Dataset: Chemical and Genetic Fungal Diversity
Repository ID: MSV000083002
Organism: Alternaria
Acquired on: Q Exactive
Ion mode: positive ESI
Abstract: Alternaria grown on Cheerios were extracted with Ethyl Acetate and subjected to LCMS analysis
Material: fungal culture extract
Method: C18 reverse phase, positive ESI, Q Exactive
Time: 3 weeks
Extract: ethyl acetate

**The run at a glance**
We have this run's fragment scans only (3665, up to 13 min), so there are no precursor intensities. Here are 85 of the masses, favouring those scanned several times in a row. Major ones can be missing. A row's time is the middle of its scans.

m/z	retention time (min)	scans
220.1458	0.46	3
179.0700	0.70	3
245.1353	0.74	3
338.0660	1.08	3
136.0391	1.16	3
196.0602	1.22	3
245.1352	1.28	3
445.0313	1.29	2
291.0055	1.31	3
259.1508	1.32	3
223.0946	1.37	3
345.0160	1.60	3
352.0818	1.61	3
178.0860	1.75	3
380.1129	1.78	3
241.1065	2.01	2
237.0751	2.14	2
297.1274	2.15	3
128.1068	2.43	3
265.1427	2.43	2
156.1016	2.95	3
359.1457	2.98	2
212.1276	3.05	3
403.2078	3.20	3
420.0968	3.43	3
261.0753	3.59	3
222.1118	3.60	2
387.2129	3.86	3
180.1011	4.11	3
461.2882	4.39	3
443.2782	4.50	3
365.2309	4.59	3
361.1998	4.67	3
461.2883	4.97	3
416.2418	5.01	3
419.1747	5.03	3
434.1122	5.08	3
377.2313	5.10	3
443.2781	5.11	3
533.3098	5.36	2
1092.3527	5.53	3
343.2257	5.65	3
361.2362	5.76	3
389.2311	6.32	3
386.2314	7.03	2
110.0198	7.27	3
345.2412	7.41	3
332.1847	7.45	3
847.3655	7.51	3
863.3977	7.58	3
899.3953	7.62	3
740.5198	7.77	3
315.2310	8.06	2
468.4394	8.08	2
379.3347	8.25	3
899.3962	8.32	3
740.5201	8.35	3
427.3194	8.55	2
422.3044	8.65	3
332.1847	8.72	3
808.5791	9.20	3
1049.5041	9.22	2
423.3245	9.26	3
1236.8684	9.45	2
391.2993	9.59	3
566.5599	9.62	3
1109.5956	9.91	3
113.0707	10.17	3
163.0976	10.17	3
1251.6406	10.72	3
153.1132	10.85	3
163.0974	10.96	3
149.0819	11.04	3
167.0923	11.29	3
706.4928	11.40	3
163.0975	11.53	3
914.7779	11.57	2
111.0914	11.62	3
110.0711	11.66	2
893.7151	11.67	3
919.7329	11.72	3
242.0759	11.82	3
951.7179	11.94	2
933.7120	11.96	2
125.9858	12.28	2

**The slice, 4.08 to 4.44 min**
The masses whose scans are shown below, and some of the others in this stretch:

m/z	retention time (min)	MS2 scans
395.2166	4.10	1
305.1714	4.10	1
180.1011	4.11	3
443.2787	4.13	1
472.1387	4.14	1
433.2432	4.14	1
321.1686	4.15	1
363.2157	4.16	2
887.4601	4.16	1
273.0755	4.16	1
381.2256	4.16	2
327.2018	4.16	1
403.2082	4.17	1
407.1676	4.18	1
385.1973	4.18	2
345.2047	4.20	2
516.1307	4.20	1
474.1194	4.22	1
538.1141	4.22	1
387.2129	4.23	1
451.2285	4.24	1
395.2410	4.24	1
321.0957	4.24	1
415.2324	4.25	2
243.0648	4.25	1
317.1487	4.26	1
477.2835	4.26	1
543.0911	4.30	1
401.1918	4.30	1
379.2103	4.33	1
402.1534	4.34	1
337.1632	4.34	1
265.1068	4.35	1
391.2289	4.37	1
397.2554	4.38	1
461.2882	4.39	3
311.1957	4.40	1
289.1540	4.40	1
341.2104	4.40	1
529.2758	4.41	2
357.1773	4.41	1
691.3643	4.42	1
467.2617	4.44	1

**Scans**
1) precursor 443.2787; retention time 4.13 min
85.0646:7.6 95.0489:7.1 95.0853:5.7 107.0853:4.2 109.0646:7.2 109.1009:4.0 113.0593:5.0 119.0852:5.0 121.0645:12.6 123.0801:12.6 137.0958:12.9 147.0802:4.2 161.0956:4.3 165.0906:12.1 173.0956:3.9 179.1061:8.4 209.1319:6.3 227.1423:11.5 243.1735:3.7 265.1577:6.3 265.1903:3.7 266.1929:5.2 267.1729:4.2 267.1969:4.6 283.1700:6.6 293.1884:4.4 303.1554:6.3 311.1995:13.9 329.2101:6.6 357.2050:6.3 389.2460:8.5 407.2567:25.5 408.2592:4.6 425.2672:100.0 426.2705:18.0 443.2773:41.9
The ion is C27H39O5+.
Annotated peaks:
  85.0646 = C5H9O+
  95.0489 = C6H7O+
  95.0853 = C7H11+
  107.0853 = C8H11+
  109.0646 = C7H9O+
  113.0593 = C6H9O2+
  119.0852 = C9H11+
  121.0645 = C8H9O+
  123.0801 = C8H11O+
  137.0958 = C9H13O+
  147.0802 = C10H11O+
  161.0956 = C11H13O+
  165.0906 = C10H13O2+
  179.1061 = C11H15O2+
  209.1319 = C16H17+
  227.1423 = C16H19O+
  265.1577 = C19H21O+
  267.1729 = C19H23O+
  293.1884 = C21H25O+
  311.1995 = C21H27O2+
  329.2101 = C21H29O3+
  357.2050 = C22H29O4+ (loss of C5H10O)
  389.2460 = C27H33O2+ (loss of 3 H2O)
  407.2567 = C27H35O3+ (loss of 2 H2O)
  425.2672 = C27H37O4+ (loss of H2O)
  443.2773 = precursor

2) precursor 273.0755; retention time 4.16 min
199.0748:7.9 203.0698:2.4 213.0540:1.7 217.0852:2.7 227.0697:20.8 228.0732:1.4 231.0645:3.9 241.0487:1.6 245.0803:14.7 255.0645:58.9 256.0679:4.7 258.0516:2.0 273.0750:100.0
The ion is C15H13O5+.
Annotated peaks:
  199.0748 = C13H11O2+ (loss of C2H2O3)
  203.0698 = C12H11O3+ (loss of C3H2O2)
  217.0852 = C13H13O3+ (loss of C2O2)
  227.0697 = C14H11O3+ (loss of CH2O2)
  231.0645 = C13H11O4+ (loss of C2H2O)
  245.0803 = C14H13O4+ (loss of CO)
  255.0645 = C15H11O4+ (loss of H2O)
  273.0750 = precursor

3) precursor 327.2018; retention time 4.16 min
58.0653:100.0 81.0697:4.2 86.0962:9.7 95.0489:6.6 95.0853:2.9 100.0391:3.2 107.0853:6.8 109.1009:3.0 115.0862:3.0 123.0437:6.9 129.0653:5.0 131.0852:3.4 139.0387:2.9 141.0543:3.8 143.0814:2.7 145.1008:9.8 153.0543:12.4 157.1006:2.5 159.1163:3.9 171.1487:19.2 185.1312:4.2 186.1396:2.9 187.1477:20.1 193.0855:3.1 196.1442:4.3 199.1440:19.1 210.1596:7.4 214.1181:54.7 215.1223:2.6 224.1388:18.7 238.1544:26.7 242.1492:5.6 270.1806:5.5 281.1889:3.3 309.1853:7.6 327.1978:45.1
Likely formula C15H26N4O4 ([M+H]+, ion C15H27N4O4+).
Annotated peaks:
  58.0653 = C3H8N+
  81.0697 = C6H9+
  86.0962 = C5H12N+
  95.0489 = C6H7O+
  107.0853 = C8H11+
  123.0437 = C7H7O2+
  129.0653 = C5H9N2O2+
  145.1008 = C11H13+
  153.0543 = C8H9O3+
  171.1487 = C9H19N2O+
  196.1442 = C10H18N3O+
  199.1440 = C10H19N2O2+
  210.1596 = C11H20N3O+
  214.1181 = C9H16N3O3+
  224.1388 = C11H18N3O2+
  238.1544 = C12H20N3O2+ (loss of C3H7NO2)
  242.1492 = C11H20N3O3+ (loss of C4H7NO)
  270.1806 = C13H24N3O3+ (loss of C2H3NO)

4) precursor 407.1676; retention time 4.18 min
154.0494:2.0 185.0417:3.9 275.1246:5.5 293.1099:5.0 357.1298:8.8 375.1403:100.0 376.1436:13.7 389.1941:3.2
Likely formula C19H28O8 ([M+Na]+, ion C19H28NaO8+).
Annotated peaks:
  275.1246 = C14H20NaO4+
  375.1403 = C18H24NaO7+ (loss of CH4O)

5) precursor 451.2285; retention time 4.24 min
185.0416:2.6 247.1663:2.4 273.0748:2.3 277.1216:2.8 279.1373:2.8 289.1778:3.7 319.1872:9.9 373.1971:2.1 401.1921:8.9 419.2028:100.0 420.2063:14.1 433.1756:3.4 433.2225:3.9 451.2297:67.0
Likely formula C22H36O8 ([M+Na]+, ion C22H36NaO8+).
Annotated peaks:
  319.1872 = C17H28NaO4+
  419.2028 = C21H32NaO7+ (loss of CH4O)
  451.2297 = precursor

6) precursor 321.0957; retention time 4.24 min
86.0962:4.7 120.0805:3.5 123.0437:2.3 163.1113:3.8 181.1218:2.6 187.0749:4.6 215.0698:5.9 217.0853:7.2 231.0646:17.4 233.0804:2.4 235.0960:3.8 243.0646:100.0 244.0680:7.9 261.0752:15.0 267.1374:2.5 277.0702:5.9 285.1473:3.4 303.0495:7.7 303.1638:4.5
Likely formula C16H16O7 ([M+H]+, ion C16H17O7+).
Annotated peaks:
  187.0749 = C12H11O2+
  215.0698 = C13H11O3+
  217.0853 = C13H13O3+
  231.0646 = C13H11O4+ (loss of C3H6O3)
  243.0646 = C14H11O4+ (loss of C2H6O3)
  261.0752 = C14H13O5+ (loss of C2H4O2)
  277.0702 = C14H13O6+ (loss of C2H4O)

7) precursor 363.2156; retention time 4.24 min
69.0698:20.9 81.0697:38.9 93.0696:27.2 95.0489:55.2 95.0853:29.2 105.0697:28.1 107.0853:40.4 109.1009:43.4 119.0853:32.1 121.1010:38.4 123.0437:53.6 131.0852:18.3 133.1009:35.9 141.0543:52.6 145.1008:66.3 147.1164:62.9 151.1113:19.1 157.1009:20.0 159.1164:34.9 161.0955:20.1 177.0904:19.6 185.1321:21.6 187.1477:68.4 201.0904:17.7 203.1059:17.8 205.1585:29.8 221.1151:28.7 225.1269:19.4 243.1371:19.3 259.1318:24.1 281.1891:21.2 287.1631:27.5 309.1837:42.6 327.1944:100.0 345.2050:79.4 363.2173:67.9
The ion is C21H31O5+.
Annotated peaks:
  69.0698 = C5H9+
  81.0697 = C6H9+
  93.0696 = C7H9+
  95.0489 = C6H7O+
  95.0853 = C7H11+
  105.0697 = C8H9+
  107.0853 = C8H11+
  109.1009 = C8H13+
  119.0853 = C9H11+
  121.1010 = C9H13+
  123.0437 = C7H7O2+
  131.0852 = C10H11+
  133.1009 = C10H13+
  141.0543 = C7H9O3+
  145.1008 = C11H13+
  147.1164 = C11H15+
  151.1113 = C10H15O+
  157.1009 = C12H13+
  159.1164 = C12H15+
  161.0955 = C11H13O+
  177.0904 = C11H13O2+
  185.1321 = C14H17+
  187.1477 = C14H19+
  201.0904 = C13H13O2+
  203.1059 = C13H15O2+
  205.1585 = C14H21O+
  243.1371 = C16H19O2+
  259.1318 = C16H19O3+
  281.1891 = C20H25O+
  287.1631 = C18H23O3+ (loss of C3H8O2)
  309.1837 = C21H25O2+ (loss of 3 H2O)
  327.1944 = C21H27O3+ (loss of 2 H2O)
  345.2050 = C21H29O4+ (loss of H2O)
  363.2173 = precursor

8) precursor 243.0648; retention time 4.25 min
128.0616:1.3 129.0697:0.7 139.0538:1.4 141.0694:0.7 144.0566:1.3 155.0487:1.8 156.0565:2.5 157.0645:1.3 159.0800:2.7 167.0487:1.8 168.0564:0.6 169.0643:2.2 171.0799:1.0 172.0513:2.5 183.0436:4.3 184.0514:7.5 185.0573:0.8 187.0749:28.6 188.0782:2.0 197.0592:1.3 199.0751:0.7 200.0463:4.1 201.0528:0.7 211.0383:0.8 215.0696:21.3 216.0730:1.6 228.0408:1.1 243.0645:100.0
The ion is C14H11O4+.
Annotated peaks:
  139.0538 = C11H7+
  155.0487 = C11H7O+ (loss of C3H4O3)
  157.0645 = C11H9O+ (loss of C3H2O3)
  159.0800 = C11H11O+ (loss of C3O3)
  167.0487 = C12H7O+ (loss of C2H4O3)
  169.0643 = C12H9O+ (loss of C2H2O3)
  183.0436 = C12H7O2+ (loss of C2H4O2)
  184.0514 = C12H8O2+•
  187.0749 = C12H11O2+ (loss of C2O2)
  197.0592 = C13H9O2+ (loss of CH2O2)
  200.0463 = C12H8O3+•
  215.0696 = C13H11O3+ (loss of CO)
  243.0645 = precursor

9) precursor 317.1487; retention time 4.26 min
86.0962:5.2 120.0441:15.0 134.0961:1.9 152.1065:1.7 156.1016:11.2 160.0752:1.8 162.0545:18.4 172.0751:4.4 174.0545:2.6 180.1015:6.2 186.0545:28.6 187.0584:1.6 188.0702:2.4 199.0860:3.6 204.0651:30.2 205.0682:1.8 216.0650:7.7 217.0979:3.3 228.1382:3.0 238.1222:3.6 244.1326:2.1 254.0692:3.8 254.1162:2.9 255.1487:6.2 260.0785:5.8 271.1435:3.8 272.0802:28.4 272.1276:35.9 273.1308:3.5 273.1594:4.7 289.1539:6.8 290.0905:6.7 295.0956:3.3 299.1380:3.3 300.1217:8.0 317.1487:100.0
Likely formula C17H20N2O4 ([M+H]+, ion C17H21N2O4+).
Annotated peaks:
  86.0962 = C5H12N+
  120.0441 = C7H6NO+
  134.0961 = C9H12N+
  152.1065 = C9H14NO+
  156.1016 = C8H14NO2+
  160.0752 = C10H10NO+
  162.0545 = C9H8NO2+
  172.0751 = C11H10NO+
  174.0545 = C10H8NO2+
  180.1015 = C10H14NO2+
  186.0545 = C11H8NO2+
  188.0702 = C11H10NO2+
  199.0860 = C12H11N2O+
  204.0651 = C11H10NO3+
  216.0650 = C12H10NO3+
  228.1382 = C15H18NO+ (loss of C2H3NO3)
  238.1222 = C16H16NO+ (loss of CH5NO3)
  244.1326 = C15H18NO2+ (loss of C2H3NO2)
  254.1162 = C16H16NO2+ (loss of CH5NO2)
  255.1487 = C16H19N2O+ (loss of CH2O3)
  260.0785 = C13H12N2O4+•
  271.1435 = C16H19N2O2+ (loss of CH2O2)
  272.1276 = C16H18NO3+ (loss of CH3NO)
  273.1594 = C16H21N2O2+ (loss of CO2)
  289.1539 = C16H21N2O3+ (loss of CO)
  299.1380 = C17H19N2O3+ (loss of H2O)
  300.1217 = C17H18NO4+ (loss of NH3)
  317.1487 = precursor

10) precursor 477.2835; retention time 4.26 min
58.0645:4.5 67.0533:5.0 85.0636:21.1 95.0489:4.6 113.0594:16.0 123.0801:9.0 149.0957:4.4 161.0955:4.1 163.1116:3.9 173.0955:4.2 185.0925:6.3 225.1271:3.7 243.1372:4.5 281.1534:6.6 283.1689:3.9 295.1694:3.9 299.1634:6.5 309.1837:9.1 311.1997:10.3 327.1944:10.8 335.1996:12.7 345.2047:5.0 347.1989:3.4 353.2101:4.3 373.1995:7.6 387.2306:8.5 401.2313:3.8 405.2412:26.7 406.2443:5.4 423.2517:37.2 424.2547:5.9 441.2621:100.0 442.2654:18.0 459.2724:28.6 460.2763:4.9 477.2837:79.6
The ion is C27H41O7+.
Annotated peaks:
  67.0533 = C5H7+
  95.0489 = C6H7O+
  113.0594 = C6H9O2+
  123.0801 = C8H11O+
  149.0957 = C10H13O+
  161.0955 = C11H13O+
  173.0955 = C12H13O+
  243.1372 = C16H19O2+
  299.1634 = C19H23O3+
  311.1997 = C21H27O2+
  327.1944 = C21H27O3+
  345.2047 = C21H29O4+
  373.1995 = C22H29O5+
  387.2306 = C27H31O2+
  405.2412 = C27H33O3+
  423.2517 = C27H35O4+ (loss of 3 H2O)
  441.2621 = C27H37O5+ (loss of 2 H2O)
  459.2724 = C27H39O6+ (loss of H2O)
  477.2837 = precursor

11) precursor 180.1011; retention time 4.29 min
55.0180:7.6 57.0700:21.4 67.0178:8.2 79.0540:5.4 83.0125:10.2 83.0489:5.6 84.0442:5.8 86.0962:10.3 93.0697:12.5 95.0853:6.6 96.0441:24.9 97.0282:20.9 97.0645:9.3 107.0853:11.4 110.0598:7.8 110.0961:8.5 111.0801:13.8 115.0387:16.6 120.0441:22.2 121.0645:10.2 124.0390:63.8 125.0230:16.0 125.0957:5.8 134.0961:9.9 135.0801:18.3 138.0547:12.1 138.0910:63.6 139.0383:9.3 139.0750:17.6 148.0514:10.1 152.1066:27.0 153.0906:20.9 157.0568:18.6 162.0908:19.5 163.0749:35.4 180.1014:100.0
Ion formula probably C10H14NO2+.
Annotated peaks:
  55.0180 = C3H3O+
  57.0700 = C4H9+
  67.0178 = C4H3O+
  79.0540 = C6H7+
  83.0125 = C4H3O2+ (loss of C6H11N)
  83.0489 = C5H7O+ (loss of C5H7NO)
  84.0442 = C4H6NO+ (loss of C6H8O)
  93.0697 = C7H9+ (loss of C3H5NO2)
  95.0853 = C7H11+ (loss of C3H3NO2)
  96.0441 = C5H6NO+ (loss of C5H8O)
  97.0282 = C5H5O2+ (loss of C5H9N)
  97.0645 = C6H9O+ (loss of C4H5NO)
  107.0853 = C8H11+ (loss of C2H3NO2)
  110.0598 = C6H8NO+ (loss of C4H6O)
  110.0961 = C7H12N+ (loss of C3H2O2)
  111.0801 = C7H11O+ (loss of C3H3NO)
  120.0441 = C7H6NO+ (loss of C3H8O)
  121.0645 = C8H9O+ (loss of C2H5NO)
  124.0390 = C6H6NO2+ (loss of C4H8)
  125.0957 = C8H13O+ (loss of C2HNO)
  134.0961 = C9H12N+ (loss of CH2O2)
  135.0801 = C9H11O+ (loss of CH3NO)
  138.0547 = C7H8NO2+ (loss of C3H6)
  138.0910 = C8H12NO+ (loss of C2H2O)
  139.0750 = C8H11O2+ (loss of C2H3N)
  148.0514 = C9H8O2+•
  152.1066 = C9H14NO+ (loss of CO)
  153.0906 = C9H13O2+ (loss of HCN)
  162.0908 = C10H12NO+ (loss of H2O)
  163.0749 = C10H11O2+ (loss of NH3)
  180.1014 = precursor

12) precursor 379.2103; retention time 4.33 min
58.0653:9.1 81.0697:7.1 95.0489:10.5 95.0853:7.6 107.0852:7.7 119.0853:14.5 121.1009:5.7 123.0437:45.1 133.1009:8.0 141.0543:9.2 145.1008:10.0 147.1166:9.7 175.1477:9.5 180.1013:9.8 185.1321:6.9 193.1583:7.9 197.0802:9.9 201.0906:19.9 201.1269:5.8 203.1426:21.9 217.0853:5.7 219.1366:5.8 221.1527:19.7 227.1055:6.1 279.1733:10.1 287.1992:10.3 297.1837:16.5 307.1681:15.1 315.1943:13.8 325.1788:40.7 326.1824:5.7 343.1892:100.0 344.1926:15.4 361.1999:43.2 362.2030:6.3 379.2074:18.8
The ion is C21H31O6+.
Annotated peaks:
  81.0697 = C6H9+
  95.0489 = C6H7O+
  95.0853 = C7H11+
  107.0852 = C8H11+
  119.0853 = C9H11+
  121.1009 = C9H13+
  123.0437 = C7H7O2+
  133.1009 = C10H13+
  141.0543 = C7H9O3+
  145.1008 = C11H13+
  147.1166 = C11H15+
  175.1477 = C13H19+
  185.1321 = C14H17+
  193.1583 = C13H21O+
  197.0802 = C10H13O4+
  201.0906 = C13H13O2+
  201.1269 = C14H17O+
  203.1426 = C14H19O+
  217.0853 = C13H13O3+
  219.1366 = C14H19O2+
  221.1527 = C14H21O2+
  279.1733 = C20H23O+
  287.1992 = C19H27O2+ (loss of C2H4O4)
  297.1837 = C20H25O2+
  307.1681 = C21H23O2+
  315.1943 = C20H27O3+ (loss of CH2O2 + H2O)
  325.1788 = C21H25O3+ (loss of 3 H2O)
  343.1892 = C21H27O4+ (loss of 2 H2O)
  361.1999 = C21H29O5+ (loss of H2O)
  379.2074 = precursor

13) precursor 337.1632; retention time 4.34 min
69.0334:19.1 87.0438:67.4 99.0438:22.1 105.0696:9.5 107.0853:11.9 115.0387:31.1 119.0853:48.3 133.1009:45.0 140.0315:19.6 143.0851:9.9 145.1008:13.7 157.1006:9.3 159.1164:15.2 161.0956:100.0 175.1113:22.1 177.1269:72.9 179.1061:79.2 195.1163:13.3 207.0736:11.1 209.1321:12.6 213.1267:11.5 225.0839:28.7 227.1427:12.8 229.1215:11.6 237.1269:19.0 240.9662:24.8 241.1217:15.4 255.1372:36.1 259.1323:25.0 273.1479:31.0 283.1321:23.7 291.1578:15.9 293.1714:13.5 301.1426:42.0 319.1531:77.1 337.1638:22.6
Likely formula C18H24O6 ([M+H]+, ion C18H25O6+).
Annotated peaks:
  69.0334 = C4H5O+
  87.0438 = C4H7O2+
  99.0438 = C5H7O2+
  105.0696 = C8H9+
  107.0853 = C8H11+
  115.0387 = C5H7O3+
  119.0853 = C9H11+
  133.1009 = C10H13+
  143.0851 = C11H11+
  145.1008 = C11H13+
  157.1006 = C12H13+
  159.1164 = C12H15+
  161.0956 = C11H13O+
  175.1113 = C12H15O+
  177.1269 = C12H17O+
  179.1061 = C11H15O2+
  195.1163 = C15H15+
  209.1321 = C16H17+
  213.1267 = C15H17O+
  227.1427 = C16H19O+
  229.1215 = C15H17O2+
  237.1269 = C17H17O+
  241.1217 = C16H17O2+
  255.1372 = C17H19O2+
  259.1323 = C16H19O3+ (loss of C2H6O3)
  273.1479 = C17H21O3+ (loss of CH2O2 + H2O)
  283.1321 = C18H19O3+ (loss of 3 H2O)
  291.1578 = C17H23O4+ (loss of CH2O2)
  301.1426 = C18H21O4+ (loss of 2 H2O)
  319.1531 = C18H23O5+ (loss of H2O)
  337.1638 = precursor
Chance of each structure for C18H24O6 [M+H]+:
  Dihydrotetrodecamycin, CC1OC(=O)C2=C1OC1C(O)C3(O)CCCCC3C(C)(C2=O)C1C: 5%
  CC(CCC(=O)O)C1=CCC2(C)OC3=C(CC12)C(=O)C(O)CC3O (in silico): 3%
  other: 92%

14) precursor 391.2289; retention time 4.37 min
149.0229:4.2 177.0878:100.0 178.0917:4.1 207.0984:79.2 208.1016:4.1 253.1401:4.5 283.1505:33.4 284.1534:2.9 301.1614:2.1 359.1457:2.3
[M+H]+, C15H30N6O6, COCN(COC)c1nc(N(COC)COC)nc(N(COC)COC)n1, Hexa(methoxymethyl)melamine [level 2].
Annotated peaks:
  177.0878 = C7H9N6+
  207.0984 = C8H11N6O+
  301.1614 = C11H21N6O4+ (loss of C4H10O2)

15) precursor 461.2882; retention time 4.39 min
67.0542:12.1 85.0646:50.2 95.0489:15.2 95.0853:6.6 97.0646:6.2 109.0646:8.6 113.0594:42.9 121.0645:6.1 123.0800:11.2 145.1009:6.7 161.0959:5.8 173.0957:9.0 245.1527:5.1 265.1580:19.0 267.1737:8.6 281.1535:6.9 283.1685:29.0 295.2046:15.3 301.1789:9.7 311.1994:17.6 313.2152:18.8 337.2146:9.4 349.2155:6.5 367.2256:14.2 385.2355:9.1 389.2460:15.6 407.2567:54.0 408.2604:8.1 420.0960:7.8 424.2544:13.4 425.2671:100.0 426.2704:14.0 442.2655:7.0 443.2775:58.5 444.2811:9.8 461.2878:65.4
The ion is C27H41O6+.
Annotated peaks:
  67.0542 = C5H7+
  85.0646 = C5H9O+
  95.0489 = C6H7O+
  95.0853 = C7H11+
  97.0646 = C6H9O+
  109.0646 = C7H9O+
  113.0594 = C6H9O2+
  121.0645 = C8H9O+
  123.0800 = C8H11O+
  145.1009 = C11H13+
  161.0959 = C11H13O+
  173.0957 = C12H13O+
  245.1527 = C16H21O2+
  267.1737 = C19H23O+
  283.1685 = C19H23O2+
  295.2046 = C21H27O+
  301.1789 = C19H25O3+
  311.1994 = C21H27O2+
  313.2152 = C21H29O2+
  349.2155 = C24H29O2+
  367.2256 = C24H31O3+
  385.2355 = C24H33O4+ (loss of C3H8O2)
  389.2460 = C27H33O2+
  407.2567 = C27H35O3+ (loss of 3 H2O)
  425.2671 = C27H37O4+ (loss of 2 H2O)
  443.2775 = C27H39O5+ (loss of H2O)
  461.2878 = precursor

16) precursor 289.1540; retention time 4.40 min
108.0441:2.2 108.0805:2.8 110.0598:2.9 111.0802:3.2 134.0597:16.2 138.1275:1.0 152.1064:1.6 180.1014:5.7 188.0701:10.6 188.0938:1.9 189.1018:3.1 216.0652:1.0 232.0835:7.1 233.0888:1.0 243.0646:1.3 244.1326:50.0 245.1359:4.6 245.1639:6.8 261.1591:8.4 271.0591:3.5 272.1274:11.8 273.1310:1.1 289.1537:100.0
Likely formula C16H20N2O3 ([M+H]+, ion C16H21N2O3+).
Annotated peaks:
  108.0441 = C6H6NO+
  108.0805 = C7H10N+
  110.0598 = C6H8NO+
  111.0802 = C7H11O+
  134.0597 = C8H8NO+
  180.1014 = C10H14NO2+
  188.0701 = C11H10NO2+
  189.1018 = C11H13N2O+
  232.0835 = C12H12N2O3+•
  244.1326 = C15H18NO2+ (loss of CH3NO)
  245.1639 = C15H21N2O+ (loss of CO2)
  261.1591 = C15H21N2O2+ (loss of CO)
  272.1274 = C16H18NO3+ (loss of NH3)
  289.1537 = precursor

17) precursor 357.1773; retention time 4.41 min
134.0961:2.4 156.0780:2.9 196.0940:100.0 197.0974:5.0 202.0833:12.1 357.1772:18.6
Likely formula C18H26N2O4 ([M+Na]+, ion C18H26N2NaO4+). Class: Carboxylic acids and derivatives.
Annotated peaks:
  196.0940 = C8H15NNaO3+
  202.0833 = C10H13NNaO2+
  357.1772 = precursor
Chance of each structure for C18H26N2O4 [M+Na]+:
  Simplicilliumtide H, CCC(C)C(NC(C)=O)C(=O)N(C)C(Cc1ccccc1)C(=O)O: 28%
  CC(=O)NC(CC(C)C)C(=O)N(C)C(Cc1ccccc1)C(=O)O (in silico): 10%
  CC(NC(=O)C(C)(C)C)C(=O)N(C)C(Cc1ccccc1)C(=O)O: 6%
  other: 56%

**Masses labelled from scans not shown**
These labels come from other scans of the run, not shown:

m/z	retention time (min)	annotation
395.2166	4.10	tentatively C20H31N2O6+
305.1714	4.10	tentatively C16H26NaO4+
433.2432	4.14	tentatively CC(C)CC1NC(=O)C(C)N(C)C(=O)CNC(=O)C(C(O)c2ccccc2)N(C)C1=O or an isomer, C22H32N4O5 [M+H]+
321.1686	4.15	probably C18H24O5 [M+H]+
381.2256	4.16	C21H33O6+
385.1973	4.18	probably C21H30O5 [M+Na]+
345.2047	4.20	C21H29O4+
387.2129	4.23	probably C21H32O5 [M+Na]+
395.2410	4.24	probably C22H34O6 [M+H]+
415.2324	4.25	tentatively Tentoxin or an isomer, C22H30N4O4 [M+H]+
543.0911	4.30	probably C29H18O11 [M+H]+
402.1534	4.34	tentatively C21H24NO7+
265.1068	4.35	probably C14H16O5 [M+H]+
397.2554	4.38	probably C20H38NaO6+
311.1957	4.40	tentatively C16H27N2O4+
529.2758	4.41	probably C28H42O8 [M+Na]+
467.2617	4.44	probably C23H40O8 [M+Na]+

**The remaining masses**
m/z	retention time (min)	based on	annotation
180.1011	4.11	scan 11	tentatively C10H14NO2+
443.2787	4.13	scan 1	C27H39O5+
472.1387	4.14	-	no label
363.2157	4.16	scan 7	C21H31O5+
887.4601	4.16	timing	probably [2M+Na]+ of the molecule that gives 433.2432 (C22H32N4O5)
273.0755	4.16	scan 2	C15H13O5+
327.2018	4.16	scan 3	probably C15H26N4O4 [M+H]+
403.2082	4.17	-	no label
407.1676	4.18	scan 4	probably C19H28O8 [M+Na]+
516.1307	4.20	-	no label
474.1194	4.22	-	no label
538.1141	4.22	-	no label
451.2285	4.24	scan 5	probably C22H36O8 [M+Na]+
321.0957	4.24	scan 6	probably C16H16O7 [M+H]+
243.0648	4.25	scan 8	C14H11O4+
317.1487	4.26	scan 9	probably C17H20N2O4 [M+H]+
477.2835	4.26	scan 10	C27H41O7+
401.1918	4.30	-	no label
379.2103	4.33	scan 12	C21H31O6+
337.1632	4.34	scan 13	probably C18H24O6 [M+H]+
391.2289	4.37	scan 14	putatively Hexa(methoxymethyl)melamine, C15H30N6O6 [M+H]+, usually a lab contaminant
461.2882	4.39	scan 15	C27H41O6+
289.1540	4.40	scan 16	probably C16H20N2O3 [M+H]+
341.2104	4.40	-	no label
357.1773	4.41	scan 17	probably C18H26N2O4 [M+Na]+
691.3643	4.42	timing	probably [2M+Na]+ of the molecule that gives 357.1773 (C18H26N2O4)

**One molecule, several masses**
- At 4.14 min, 2 masses probably come from one molecule, tentatively CC(C)CC1NC(=O)C(C)N(C)C(=O)CNC(=O)C(C(O)c2ccccc2)N(C)C1=O or an isomer (C22H32N4O5): 433.2432 [M+H]+ and 887.4601 [2M+Na]+.
- At 4.41 min, 2 masses probably come from one molecule, C18H26N2O4: 357.1773 [M+Na]+ and 691.3643 [2M+Na]+.